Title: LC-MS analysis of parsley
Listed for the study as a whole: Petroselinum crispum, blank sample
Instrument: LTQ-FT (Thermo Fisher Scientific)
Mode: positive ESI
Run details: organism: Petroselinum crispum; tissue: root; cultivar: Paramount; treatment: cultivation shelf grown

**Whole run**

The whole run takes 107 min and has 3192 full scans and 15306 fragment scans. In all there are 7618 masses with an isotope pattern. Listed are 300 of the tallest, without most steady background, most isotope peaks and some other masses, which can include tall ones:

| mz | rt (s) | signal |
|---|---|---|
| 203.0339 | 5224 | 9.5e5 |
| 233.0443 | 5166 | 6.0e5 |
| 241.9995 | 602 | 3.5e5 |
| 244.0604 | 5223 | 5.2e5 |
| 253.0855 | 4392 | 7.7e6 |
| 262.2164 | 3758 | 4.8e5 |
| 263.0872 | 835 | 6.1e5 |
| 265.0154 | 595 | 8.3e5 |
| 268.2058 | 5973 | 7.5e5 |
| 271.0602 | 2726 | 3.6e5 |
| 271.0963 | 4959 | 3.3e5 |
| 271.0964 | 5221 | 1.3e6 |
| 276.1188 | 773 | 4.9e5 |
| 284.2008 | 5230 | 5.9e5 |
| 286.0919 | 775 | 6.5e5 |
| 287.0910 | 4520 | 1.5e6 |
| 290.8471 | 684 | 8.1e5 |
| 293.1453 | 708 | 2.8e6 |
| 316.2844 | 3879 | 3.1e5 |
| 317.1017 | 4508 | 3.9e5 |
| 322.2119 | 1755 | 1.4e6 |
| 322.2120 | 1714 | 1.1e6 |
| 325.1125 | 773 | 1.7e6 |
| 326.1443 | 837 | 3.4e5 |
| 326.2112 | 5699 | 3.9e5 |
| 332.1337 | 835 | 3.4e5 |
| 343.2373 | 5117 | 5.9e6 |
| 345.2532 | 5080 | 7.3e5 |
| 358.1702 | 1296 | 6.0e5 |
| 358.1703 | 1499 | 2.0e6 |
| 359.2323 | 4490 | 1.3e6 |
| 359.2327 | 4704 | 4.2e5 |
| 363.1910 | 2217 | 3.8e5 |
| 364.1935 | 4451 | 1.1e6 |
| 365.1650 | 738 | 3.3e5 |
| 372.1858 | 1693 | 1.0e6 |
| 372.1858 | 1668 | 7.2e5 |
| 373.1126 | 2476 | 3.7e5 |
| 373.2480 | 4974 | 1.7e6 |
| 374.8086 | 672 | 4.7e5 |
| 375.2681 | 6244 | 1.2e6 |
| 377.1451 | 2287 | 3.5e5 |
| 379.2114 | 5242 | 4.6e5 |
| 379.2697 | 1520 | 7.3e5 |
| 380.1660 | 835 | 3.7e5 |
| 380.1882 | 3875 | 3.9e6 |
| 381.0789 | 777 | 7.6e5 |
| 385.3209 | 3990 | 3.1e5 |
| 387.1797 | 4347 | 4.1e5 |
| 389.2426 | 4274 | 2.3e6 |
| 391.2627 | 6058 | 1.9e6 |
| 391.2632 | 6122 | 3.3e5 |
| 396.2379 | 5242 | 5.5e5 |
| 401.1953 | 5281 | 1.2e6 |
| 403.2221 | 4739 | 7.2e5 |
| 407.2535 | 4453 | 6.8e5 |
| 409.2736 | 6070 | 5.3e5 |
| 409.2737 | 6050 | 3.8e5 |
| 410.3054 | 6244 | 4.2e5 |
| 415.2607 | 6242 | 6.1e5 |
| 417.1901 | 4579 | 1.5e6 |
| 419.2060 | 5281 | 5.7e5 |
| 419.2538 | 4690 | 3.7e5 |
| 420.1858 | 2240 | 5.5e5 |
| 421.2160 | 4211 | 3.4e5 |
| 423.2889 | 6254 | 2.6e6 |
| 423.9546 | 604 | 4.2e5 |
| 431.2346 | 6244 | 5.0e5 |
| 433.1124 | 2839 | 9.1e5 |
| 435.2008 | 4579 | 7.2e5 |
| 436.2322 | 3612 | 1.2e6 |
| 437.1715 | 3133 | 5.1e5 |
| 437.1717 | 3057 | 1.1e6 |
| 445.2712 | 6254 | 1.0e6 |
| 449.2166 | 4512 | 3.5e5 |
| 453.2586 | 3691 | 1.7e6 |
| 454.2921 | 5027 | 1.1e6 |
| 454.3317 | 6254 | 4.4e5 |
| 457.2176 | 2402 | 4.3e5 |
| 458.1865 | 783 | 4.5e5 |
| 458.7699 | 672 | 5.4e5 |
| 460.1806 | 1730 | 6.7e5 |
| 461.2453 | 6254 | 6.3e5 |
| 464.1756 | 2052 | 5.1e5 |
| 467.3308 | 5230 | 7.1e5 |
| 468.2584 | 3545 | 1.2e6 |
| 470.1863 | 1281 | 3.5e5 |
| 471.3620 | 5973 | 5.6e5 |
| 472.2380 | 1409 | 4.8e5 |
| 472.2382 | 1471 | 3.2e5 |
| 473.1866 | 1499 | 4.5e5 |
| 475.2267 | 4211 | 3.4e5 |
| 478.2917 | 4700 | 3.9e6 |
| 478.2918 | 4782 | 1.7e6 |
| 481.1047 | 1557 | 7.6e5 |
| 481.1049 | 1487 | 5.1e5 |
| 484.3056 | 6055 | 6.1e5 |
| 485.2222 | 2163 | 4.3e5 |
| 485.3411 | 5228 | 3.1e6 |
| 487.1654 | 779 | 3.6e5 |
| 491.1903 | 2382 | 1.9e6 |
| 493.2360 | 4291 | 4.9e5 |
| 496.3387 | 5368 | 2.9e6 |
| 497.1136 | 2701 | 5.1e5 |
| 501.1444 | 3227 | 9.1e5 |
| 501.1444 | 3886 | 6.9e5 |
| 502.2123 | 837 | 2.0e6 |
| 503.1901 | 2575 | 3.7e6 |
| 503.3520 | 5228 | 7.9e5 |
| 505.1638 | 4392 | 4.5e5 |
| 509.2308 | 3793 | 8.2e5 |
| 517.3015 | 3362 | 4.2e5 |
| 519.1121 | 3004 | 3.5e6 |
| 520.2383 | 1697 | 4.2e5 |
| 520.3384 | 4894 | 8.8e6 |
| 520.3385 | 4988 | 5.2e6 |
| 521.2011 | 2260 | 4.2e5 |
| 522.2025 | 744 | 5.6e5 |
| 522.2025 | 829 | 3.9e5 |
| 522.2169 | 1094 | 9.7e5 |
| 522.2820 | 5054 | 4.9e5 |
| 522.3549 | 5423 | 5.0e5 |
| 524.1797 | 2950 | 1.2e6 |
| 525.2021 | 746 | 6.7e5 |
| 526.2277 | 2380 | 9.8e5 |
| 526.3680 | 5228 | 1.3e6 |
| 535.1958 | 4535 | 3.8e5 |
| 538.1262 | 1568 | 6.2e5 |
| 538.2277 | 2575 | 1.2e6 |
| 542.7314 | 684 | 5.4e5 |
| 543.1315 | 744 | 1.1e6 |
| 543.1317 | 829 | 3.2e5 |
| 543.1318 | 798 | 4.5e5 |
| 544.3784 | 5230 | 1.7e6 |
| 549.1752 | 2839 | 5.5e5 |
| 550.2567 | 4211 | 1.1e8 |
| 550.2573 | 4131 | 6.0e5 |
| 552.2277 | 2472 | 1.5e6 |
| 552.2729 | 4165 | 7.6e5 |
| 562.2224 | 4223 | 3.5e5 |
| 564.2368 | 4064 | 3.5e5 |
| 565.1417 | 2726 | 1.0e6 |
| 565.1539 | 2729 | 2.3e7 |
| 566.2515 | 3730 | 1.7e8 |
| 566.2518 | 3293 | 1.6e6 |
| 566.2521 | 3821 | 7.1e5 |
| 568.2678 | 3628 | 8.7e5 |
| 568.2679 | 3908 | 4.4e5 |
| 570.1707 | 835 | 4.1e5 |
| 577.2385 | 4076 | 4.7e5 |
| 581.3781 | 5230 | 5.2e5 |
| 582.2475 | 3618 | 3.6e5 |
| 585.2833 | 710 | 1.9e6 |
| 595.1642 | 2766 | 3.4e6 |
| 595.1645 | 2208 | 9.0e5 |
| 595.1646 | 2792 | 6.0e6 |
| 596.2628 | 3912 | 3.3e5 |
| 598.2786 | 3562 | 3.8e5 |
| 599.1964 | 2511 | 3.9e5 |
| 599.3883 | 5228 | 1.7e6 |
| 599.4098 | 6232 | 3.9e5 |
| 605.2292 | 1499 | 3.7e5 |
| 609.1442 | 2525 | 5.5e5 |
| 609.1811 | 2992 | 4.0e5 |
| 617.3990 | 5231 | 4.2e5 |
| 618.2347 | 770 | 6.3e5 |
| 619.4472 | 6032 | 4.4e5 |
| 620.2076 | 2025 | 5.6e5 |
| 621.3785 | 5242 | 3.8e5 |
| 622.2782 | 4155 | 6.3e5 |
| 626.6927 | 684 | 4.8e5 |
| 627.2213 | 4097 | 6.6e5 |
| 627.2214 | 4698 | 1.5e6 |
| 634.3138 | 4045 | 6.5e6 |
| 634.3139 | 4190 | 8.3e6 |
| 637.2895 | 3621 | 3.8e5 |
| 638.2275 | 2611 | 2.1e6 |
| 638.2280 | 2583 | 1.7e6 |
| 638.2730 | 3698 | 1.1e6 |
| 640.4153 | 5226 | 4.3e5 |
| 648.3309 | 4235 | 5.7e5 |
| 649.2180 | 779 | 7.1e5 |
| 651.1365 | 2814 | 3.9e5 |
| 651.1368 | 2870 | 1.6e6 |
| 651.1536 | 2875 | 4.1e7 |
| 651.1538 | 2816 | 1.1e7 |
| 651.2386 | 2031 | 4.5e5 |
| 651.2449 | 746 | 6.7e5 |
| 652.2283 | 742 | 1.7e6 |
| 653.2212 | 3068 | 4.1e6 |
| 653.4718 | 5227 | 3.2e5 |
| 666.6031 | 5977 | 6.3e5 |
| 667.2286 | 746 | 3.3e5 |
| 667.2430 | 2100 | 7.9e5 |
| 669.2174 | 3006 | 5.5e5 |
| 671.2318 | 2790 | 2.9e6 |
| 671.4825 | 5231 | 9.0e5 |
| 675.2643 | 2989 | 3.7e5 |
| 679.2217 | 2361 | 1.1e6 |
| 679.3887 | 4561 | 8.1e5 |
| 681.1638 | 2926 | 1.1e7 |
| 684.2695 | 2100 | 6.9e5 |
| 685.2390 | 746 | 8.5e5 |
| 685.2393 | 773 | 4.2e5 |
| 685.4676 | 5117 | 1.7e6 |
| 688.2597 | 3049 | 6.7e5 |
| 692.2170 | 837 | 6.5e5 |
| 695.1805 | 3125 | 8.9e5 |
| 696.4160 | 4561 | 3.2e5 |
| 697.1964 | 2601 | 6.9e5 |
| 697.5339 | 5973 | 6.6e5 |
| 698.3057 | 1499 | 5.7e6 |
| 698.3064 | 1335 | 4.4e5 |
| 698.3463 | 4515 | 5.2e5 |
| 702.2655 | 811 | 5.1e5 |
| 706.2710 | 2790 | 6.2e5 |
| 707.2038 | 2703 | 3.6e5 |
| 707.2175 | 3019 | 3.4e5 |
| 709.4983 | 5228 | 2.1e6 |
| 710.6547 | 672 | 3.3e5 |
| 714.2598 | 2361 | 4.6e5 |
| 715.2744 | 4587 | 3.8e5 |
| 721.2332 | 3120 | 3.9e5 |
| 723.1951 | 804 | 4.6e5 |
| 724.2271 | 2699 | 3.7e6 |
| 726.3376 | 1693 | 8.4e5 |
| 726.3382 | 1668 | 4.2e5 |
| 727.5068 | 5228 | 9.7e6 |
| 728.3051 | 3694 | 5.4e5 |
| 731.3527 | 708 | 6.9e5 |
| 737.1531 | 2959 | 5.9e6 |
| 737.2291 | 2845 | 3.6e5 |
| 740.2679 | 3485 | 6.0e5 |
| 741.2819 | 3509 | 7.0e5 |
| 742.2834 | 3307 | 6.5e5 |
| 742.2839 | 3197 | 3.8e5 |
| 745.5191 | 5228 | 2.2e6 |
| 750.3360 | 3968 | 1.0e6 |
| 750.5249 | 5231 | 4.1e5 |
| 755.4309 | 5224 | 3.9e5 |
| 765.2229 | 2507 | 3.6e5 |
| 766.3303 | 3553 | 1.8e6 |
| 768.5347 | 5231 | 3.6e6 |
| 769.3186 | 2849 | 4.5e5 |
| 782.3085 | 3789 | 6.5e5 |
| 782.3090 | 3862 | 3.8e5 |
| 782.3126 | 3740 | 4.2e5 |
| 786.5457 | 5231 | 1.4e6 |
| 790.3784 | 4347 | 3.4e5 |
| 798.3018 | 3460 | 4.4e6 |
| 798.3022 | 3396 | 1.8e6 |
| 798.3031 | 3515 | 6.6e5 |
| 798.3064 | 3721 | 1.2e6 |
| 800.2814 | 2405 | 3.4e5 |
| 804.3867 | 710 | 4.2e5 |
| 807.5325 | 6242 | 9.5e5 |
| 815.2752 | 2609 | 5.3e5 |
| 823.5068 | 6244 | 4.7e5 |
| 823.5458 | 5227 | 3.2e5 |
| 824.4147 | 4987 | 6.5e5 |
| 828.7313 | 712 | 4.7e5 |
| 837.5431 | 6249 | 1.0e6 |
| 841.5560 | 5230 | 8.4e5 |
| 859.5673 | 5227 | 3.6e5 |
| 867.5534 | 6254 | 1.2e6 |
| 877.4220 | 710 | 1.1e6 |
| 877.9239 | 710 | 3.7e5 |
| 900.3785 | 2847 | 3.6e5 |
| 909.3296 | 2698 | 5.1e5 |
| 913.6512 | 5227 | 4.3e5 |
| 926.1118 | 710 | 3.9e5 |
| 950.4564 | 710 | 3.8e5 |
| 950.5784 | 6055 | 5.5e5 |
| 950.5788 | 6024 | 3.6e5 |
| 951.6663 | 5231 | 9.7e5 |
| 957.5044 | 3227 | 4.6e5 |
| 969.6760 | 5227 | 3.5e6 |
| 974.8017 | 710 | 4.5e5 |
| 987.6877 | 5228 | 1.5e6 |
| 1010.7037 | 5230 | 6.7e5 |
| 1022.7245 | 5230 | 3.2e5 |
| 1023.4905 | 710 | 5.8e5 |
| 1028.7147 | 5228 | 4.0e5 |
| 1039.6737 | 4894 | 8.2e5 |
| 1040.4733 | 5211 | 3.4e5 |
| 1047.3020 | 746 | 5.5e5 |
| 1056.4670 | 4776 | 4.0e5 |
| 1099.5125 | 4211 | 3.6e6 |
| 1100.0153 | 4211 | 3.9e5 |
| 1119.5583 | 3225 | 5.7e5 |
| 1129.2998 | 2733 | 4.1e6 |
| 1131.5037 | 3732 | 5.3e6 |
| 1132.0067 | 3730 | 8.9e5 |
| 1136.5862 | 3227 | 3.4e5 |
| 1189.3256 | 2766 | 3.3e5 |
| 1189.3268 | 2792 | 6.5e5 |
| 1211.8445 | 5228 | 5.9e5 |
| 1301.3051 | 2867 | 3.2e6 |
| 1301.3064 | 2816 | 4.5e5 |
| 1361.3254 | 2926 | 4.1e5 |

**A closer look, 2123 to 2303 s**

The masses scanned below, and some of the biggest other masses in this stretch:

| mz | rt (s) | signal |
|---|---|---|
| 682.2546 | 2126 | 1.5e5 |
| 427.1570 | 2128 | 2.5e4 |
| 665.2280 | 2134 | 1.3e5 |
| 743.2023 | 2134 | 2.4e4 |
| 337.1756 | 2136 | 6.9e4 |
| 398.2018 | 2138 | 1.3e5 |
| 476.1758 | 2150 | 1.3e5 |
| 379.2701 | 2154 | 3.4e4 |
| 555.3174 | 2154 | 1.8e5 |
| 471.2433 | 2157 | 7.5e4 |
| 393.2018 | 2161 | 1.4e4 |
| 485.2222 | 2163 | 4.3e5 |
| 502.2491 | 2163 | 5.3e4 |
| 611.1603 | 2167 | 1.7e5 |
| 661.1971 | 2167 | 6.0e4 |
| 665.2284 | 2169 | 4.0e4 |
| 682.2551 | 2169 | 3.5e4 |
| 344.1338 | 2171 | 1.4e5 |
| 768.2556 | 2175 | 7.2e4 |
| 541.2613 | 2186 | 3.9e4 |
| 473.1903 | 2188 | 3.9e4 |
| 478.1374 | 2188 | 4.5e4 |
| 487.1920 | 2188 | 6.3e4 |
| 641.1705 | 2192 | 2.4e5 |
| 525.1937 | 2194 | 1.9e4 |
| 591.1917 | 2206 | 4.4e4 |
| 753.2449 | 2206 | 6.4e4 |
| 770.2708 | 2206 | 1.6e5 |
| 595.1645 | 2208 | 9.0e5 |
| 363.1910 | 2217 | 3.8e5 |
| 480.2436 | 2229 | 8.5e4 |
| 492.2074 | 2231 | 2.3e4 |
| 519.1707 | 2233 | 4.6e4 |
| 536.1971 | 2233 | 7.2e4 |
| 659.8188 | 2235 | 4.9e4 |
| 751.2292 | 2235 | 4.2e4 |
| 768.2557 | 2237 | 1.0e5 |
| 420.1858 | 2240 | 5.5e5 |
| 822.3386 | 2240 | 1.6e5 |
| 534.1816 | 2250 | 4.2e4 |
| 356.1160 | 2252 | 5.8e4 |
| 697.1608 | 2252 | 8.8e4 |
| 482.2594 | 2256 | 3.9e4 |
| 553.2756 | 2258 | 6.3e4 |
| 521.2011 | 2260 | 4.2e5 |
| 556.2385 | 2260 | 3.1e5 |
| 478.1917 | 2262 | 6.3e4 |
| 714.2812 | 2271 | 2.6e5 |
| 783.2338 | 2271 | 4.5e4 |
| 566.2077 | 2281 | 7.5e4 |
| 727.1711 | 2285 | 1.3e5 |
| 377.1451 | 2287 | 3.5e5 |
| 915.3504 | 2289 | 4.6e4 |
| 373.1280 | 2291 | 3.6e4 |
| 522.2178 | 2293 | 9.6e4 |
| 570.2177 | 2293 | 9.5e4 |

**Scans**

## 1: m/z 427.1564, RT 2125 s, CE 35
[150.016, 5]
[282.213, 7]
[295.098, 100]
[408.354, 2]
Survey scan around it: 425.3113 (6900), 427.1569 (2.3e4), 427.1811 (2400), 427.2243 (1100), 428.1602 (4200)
Ion formula probably C18H28NaO10+. A better scan would help confirm this.

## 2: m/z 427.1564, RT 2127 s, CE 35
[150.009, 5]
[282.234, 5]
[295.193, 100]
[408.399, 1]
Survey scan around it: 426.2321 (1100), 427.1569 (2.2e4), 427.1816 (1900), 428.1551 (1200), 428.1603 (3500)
Ion formula probably C18H28NaO10+. A better scan would help confirm this.

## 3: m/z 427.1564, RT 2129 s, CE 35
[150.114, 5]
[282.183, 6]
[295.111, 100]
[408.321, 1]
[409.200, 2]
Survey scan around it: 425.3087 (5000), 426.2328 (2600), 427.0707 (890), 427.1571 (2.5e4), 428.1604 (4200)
Ion formula probably C18H28NaO10+. A better scan would help confirm this. Some main peaks are unassigned, so the spectrum may be mixed.

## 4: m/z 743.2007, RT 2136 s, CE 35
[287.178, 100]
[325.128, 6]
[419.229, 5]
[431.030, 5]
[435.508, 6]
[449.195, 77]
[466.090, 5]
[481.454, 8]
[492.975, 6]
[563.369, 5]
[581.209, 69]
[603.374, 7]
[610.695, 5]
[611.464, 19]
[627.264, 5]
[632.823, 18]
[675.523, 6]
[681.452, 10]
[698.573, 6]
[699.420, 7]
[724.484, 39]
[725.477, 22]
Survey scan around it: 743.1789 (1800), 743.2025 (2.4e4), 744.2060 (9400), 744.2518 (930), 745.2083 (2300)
Ranked ion formulas (unconfirmed): C30H40NaO20+, score 0.12; C26H40N4O19P+, score 0.10.

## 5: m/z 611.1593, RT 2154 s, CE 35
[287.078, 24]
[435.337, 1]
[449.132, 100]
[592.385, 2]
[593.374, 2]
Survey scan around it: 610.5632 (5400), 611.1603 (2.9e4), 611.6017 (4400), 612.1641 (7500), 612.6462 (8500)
Ion formula probably C27H31O16+. A better scan would help confirm this.

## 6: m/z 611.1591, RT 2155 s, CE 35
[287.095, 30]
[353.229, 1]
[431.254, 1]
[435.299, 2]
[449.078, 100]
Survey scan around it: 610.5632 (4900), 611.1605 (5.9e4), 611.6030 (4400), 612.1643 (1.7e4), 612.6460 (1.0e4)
Ion formula probably C27H31O16+. A better scan would help confirm this. Some main peaks are unassigned, so the spectrum may be mixed.

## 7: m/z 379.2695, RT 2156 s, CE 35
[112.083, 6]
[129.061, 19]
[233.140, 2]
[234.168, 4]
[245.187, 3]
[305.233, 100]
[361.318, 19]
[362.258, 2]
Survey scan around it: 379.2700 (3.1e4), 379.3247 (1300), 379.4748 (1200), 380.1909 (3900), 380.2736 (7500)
Ranked ion formulas (unconfirmed): C19H39O7+, score 0.31; C20H35N4O3+, score 0.12.

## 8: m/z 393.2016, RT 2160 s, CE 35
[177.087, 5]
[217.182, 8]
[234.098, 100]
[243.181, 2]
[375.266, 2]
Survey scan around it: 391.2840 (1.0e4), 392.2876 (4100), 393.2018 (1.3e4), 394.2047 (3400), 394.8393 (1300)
Ranked ion formulas (unconfirmed): C20H29N2O6+, score 0.48.

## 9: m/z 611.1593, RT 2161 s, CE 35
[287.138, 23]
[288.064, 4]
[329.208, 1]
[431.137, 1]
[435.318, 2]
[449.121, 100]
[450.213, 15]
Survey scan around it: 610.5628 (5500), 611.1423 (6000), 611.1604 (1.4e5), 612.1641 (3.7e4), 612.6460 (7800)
Composition C27H31O16+; not identified further. A better scan would help confirm this.

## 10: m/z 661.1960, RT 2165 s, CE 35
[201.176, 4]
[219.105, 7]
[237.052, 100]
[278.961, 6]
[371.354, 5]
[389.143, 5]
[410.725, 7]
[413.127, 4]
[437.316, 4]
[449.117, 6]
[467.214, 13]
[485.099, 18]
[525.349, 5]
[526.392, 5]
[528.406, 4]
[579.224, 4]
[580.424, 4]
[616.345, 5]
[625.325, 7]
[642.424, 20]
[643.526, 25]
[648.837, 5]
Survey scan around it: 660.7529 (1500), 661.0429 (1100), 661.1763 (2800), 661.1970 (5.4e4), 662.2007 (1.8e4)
Ranked ion formulas (unconfirmed): C22H38N4O17P+, score 0.10.

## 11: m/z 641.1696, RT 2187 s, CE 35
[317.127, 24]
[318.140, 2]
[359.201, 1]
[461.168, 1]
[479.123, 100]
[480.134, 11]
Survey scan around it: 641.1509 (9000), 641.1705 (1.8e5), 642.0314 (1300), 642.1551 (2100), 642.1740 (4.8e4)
Ion formula probably C28H33O17+.

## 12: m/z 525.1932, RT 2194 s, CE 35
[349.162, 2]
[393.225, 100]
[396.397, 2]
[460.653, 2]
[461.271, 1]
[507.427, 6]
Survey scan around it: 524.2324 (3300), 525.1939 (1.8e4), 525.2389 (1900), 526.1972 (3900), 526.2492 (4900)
Ranked ion formulas (unconfirmed): C29H33O7S+, score 0.36; C23H34NaO12+, score 0.26.

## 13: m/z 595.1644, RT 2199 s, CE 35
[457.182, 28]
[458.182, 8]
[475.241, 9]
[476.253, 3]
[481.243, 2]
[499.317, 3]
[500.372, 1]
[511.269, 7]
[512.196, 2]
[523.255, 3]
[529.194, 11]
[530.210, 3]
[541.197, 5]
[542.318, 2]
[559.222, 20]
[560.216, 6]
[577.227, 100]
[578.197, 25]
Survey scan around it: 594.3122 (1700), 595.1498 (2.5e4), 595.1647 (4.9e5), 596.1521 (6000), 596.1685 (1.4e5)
Ion formula probably C27H31O15+. A better scan would help confirm this. Some main peaks are unassigned, so the spectrum may be mixed.

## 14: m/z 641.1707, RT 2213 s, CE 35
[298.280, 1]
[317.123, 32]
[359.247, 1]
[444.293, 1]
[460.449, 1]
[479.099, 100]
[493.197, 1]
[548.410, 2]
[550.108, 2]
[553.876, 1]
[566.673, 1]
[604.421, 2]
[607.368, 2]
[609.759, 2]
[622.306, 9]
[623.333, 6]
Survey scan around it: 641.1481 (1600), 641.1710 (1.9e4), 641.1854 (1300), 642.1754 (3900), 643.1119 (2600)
Ion formula probably C28H33O17+. A better scan would help confirm this. Estimated probability 0.71.
Annotated peaks: 317.123 C14H21O8+; 479.099 C25H19O10+

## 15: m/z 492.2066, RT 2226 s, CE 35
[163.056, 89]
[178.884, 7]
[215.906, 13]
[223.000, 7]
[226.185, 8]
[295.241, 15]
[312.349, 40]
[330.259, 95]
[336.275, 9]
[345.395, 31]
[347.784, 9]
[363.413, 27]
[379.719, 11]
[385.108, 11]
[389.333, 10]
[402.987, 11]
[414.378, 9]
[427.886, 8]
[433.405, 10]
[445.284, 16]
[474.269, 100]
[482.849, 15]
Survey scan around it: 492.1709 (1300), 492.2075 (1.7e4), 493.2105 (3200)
Ion formula probably C21H34NO12+. Some main peaks are unassigned, so the spectrum may be mixed.

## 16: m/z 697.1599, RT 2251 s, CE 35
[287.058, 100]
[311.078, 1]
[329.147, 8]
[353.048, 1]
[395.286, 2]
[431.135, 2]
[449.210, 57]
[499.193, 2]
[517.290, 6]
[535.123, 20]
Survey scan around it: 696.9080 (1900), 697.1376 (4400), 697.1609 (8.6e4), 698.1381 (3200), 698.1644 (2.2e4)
Ion formula probably C30H33O19+. A better scan would help confirm this.

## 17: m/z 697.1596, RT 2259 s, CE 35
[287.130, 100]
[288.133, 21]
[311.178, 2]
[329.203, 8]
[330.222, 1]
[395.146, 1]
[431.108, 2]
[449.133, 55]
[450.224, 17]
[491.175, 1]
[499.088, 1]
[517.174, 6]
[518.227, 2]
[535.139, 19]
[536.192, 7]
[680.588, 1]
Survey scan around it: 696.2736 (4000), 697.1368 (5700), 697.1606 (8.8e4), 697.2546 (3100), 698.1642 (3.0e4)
Ion formula probably C30H33O19+. A better scan would help confirm this.

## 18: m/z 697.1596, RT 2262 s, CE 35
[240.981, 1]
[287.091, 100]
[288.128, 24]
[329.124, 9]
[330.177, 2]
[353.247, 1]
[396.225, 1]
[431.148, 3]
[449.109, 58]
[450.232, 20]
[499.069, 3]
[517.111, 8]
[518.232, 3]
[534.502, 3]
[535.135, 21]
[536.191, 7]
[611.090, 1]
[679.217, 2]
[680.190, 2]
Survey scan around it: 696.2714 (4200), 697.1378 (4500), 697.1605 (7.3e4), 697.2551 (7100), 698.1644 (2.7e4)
[M+H]+ of C30H32O19; probably Kaempferol 3-(6''-malonylglucoside)-7-glucoside, O=C(O)CC(=O)OCC1OC(Oc2c(-c3ccc(O)cc3)oc3cc(OC4OC(CO)C(O)C(O)C4O)cc(O)c3c2=O)C(O)C(O)C1O or a near isomer. A better scan would help confirm this. Estimated probability 0.70.
Annotated peaks: 287.091 C16H15O5+; 329.124 C15H21O8+; 449.109 C21H21O11+; 517.111 C28H21O10+
Possible structures for C30H32O19 [M+H]+ (probability): Kaempferol 3-(6''-malonylglucoside)-7-glucoside, O=C(O)CC(=O)OCC1OC(Oc2c(-c3ccc(O)cc3)oc3cc(OC4OC(CO)C(O)C(O)C4O)cc(O)c3c2=O)C(O)C(O)C1O, p=14%; none of these, p=86%

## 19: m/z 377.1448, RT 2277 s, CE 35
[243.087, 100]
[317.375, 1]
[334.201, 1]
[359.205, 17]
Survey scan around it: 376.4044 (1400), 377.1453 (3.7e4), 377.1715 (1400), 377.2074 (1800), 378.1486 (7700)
Tentatively Riboflavin, Cc1cc2nc3c(=O)[nH]c(=O)nc-3n(CC(O)C(O)C(O)CO)c2cc1C (C17H20N4O6, [M+H]+). A better scan would help confirm this. Estimated probability 0.60.
Possible structures for C17H20N4O6 [M+H]+ (probability): Riboflavin, Cc1cc2nc3c(=O)[nH]c(=O)nc-3n(CC(O)C(O)C(O)CO)c2cc1C, p=60%; none of these, p=40%

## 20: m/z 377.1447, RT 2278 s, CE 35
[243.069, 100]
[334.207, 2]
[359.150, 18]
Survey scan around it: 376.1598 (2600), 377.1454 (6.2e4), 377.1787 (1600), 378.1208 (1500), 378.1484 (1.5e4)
Ion formula probably C17H21N4O6+. A better scan would help confirm this. Some main peaks are unassigned, so the spectrum may be mixed.

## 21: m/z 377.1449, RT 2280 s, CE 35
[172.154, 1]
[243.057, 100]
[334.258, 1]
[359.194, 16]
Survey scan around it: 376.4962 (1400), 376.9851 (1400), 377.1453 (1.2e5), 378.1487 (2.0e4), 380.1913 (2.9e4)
Ion formula probably C17H21N4O6+. A better scan would help confirm this.

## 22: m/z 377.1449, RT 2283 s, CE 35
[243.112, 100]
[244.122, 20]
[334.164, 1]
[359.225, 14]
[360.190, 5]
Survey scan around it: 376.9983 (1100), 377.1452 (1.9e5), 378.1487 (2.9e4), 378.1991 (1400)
Tentatively Riboflavin, Cc1cc2nc3c(=O)[nH]c(=O)nc-3n(CC(O)C(O)C(O)CO)c2cc1C (C17H20N4O6, [M+H]+). A better scan would help confirm this. Estimated probability 0.60.
Annotated peaks: 243.112 C14H15N2O2+
Possible structures for C17H20N4O6 [M+H]+ (probability): Riboflavin, Cc1cc2nc3c(=O)[nH]c(=O)nc-3n(CC(O)C(O)C(O)CO)c2cc1C, p=60%; none of these, p=40%

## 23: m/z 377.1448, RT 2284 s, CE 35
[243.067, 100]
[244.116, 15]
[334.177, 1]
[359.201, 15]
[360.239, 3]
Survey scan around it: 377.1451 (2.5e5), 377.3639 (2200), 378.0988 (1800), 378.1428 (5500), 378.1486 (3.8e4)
Tentatively Riboflavin, Cc1cc2nc3c(=O)[nH]c(=O)nc-3n(CC(O)C(O)C(O)CO)c2cc1C (C17H20N4O6, [M+H]+). A better scan would help confirm this. Estimated probability 0.60.
Annotated peaks: 244.116 C9H16N4O4+•
Possible structures for C17H20N4O6 [M+H]+ (probability): Riboflavin, Cc1cc2nc3c(=O)[nH]c(=O)nc-3n(CC(O)C(O)C(O)CO)c2cc1C, p=60%; none of these, p=40%

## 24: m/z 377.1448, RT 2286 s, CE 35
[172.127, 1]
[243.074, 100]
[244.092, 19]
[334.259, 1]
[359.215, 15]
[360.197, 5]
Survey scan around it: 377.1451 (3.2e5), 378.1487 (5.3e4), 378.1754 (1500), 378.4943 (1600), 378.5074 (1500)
Tentatively Riboflavin, Cc1cc2nc3c(=O)[nH]c(=O)nc-3n(CC(O)C(O)C(O)CO)c2cc1C (C17H20N4O6, [M+H]+). A better scan would help confirm this. Estimated probability 0.60.
Annotated peaks: 243.074 C10H13NO6+•; 244.092 C9H14N3O5+
Possible structures for C17H20N4O6 [M+H]+ (probability): Riboflavin, Cc1cc2nc3c(=O)[nH]c(=O)nc-3n(CC(O)C(O)C(O)CO)c2cc1C, p=60%; none of these, p=40%

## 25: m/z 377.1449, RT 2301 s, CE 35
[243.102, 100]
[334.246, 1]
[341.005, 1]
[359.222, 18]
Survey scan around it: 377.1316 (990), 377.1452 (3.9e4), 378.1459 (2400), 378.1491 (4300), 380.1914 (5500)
Ion formula probably C17H21N4O6+. A better scan would help confirm this. Estimated probability 0.87.
Annotated peaks: 243.102 C15H15O3+
Possible structures for C17H20N4O6 [M+H]+ (probability): Riboflavin, Cc1cc2nc3c(=O)[nH]c(=O)nc-3n(CC(O)C(O)C(O)CO)c2cc1C, p=21%; none of these, p=79%

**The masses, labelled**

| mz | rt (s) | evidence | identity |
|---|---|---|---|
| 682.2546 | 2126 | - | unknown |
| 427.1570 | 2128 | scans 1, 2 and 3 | tentatively C18H28NaO10+ |
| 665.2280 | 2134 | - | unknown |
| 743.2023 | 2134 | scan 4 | unknown |
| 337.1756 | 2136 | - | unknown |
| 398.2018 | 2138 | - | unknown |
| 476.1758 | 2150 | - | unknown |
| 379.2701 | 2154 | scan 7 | unknown |
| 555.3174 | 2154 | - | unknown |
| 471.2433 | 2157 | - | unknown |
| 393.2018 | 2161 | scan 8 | unknown |
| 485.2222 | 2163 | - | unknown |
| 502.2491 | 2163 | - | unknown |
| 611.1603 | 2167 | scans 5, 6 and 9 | tentatively C27H31O16+ |
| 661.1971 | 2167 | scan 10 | unknown |
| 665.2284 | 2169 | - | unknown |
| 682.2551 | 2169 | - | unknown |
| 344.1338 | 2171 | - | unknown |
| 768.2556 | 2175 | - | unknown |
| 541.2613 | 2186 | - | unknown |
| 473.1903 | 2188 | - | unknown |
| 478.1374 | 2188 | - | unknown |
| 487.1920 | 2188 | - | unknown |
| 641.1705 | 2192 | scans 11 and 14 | tentatively C28H33O17+ |
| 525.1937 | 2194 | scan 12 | unknown |
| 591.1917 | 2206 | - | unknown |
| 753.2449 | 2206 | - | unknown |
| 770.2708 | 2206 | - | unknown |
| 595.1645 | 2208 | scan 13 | tentatively C27H31O15+ (the spectrum may be mixed) |
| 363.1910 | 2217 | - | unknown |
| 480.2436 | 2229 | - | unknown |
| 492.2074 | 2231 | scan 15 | tentatively C21H34NO12+ (the spectrum may be mixed) |
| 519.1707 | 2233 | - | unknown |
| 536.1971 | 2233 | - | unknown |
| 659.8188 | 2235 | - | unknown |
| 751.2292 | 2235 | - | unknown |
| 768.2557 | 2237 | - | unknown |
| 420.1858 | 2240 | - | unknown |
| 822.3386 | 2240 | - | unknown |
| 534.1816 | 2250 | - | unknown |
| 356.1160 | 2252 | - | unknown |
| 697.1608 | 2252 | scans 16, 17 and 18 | likely Kaempferol 3-(6''-malonylglucoside)-7-glucoside or an isomer, C30H32O19 [M+H]+ |
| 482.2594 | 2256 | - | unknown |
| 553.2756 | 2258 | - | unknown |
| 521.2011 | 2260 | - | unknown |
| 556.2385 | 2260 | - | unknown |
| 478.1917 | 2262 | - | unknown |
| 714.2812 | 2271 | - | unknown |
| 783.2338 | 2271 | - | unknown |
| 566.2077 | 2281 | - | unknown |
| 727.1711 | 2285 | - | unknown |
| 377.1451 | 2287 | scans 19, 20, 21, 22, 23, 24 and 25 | tentatively Riboflavin, C17H20N4O6 [M+H]+ |
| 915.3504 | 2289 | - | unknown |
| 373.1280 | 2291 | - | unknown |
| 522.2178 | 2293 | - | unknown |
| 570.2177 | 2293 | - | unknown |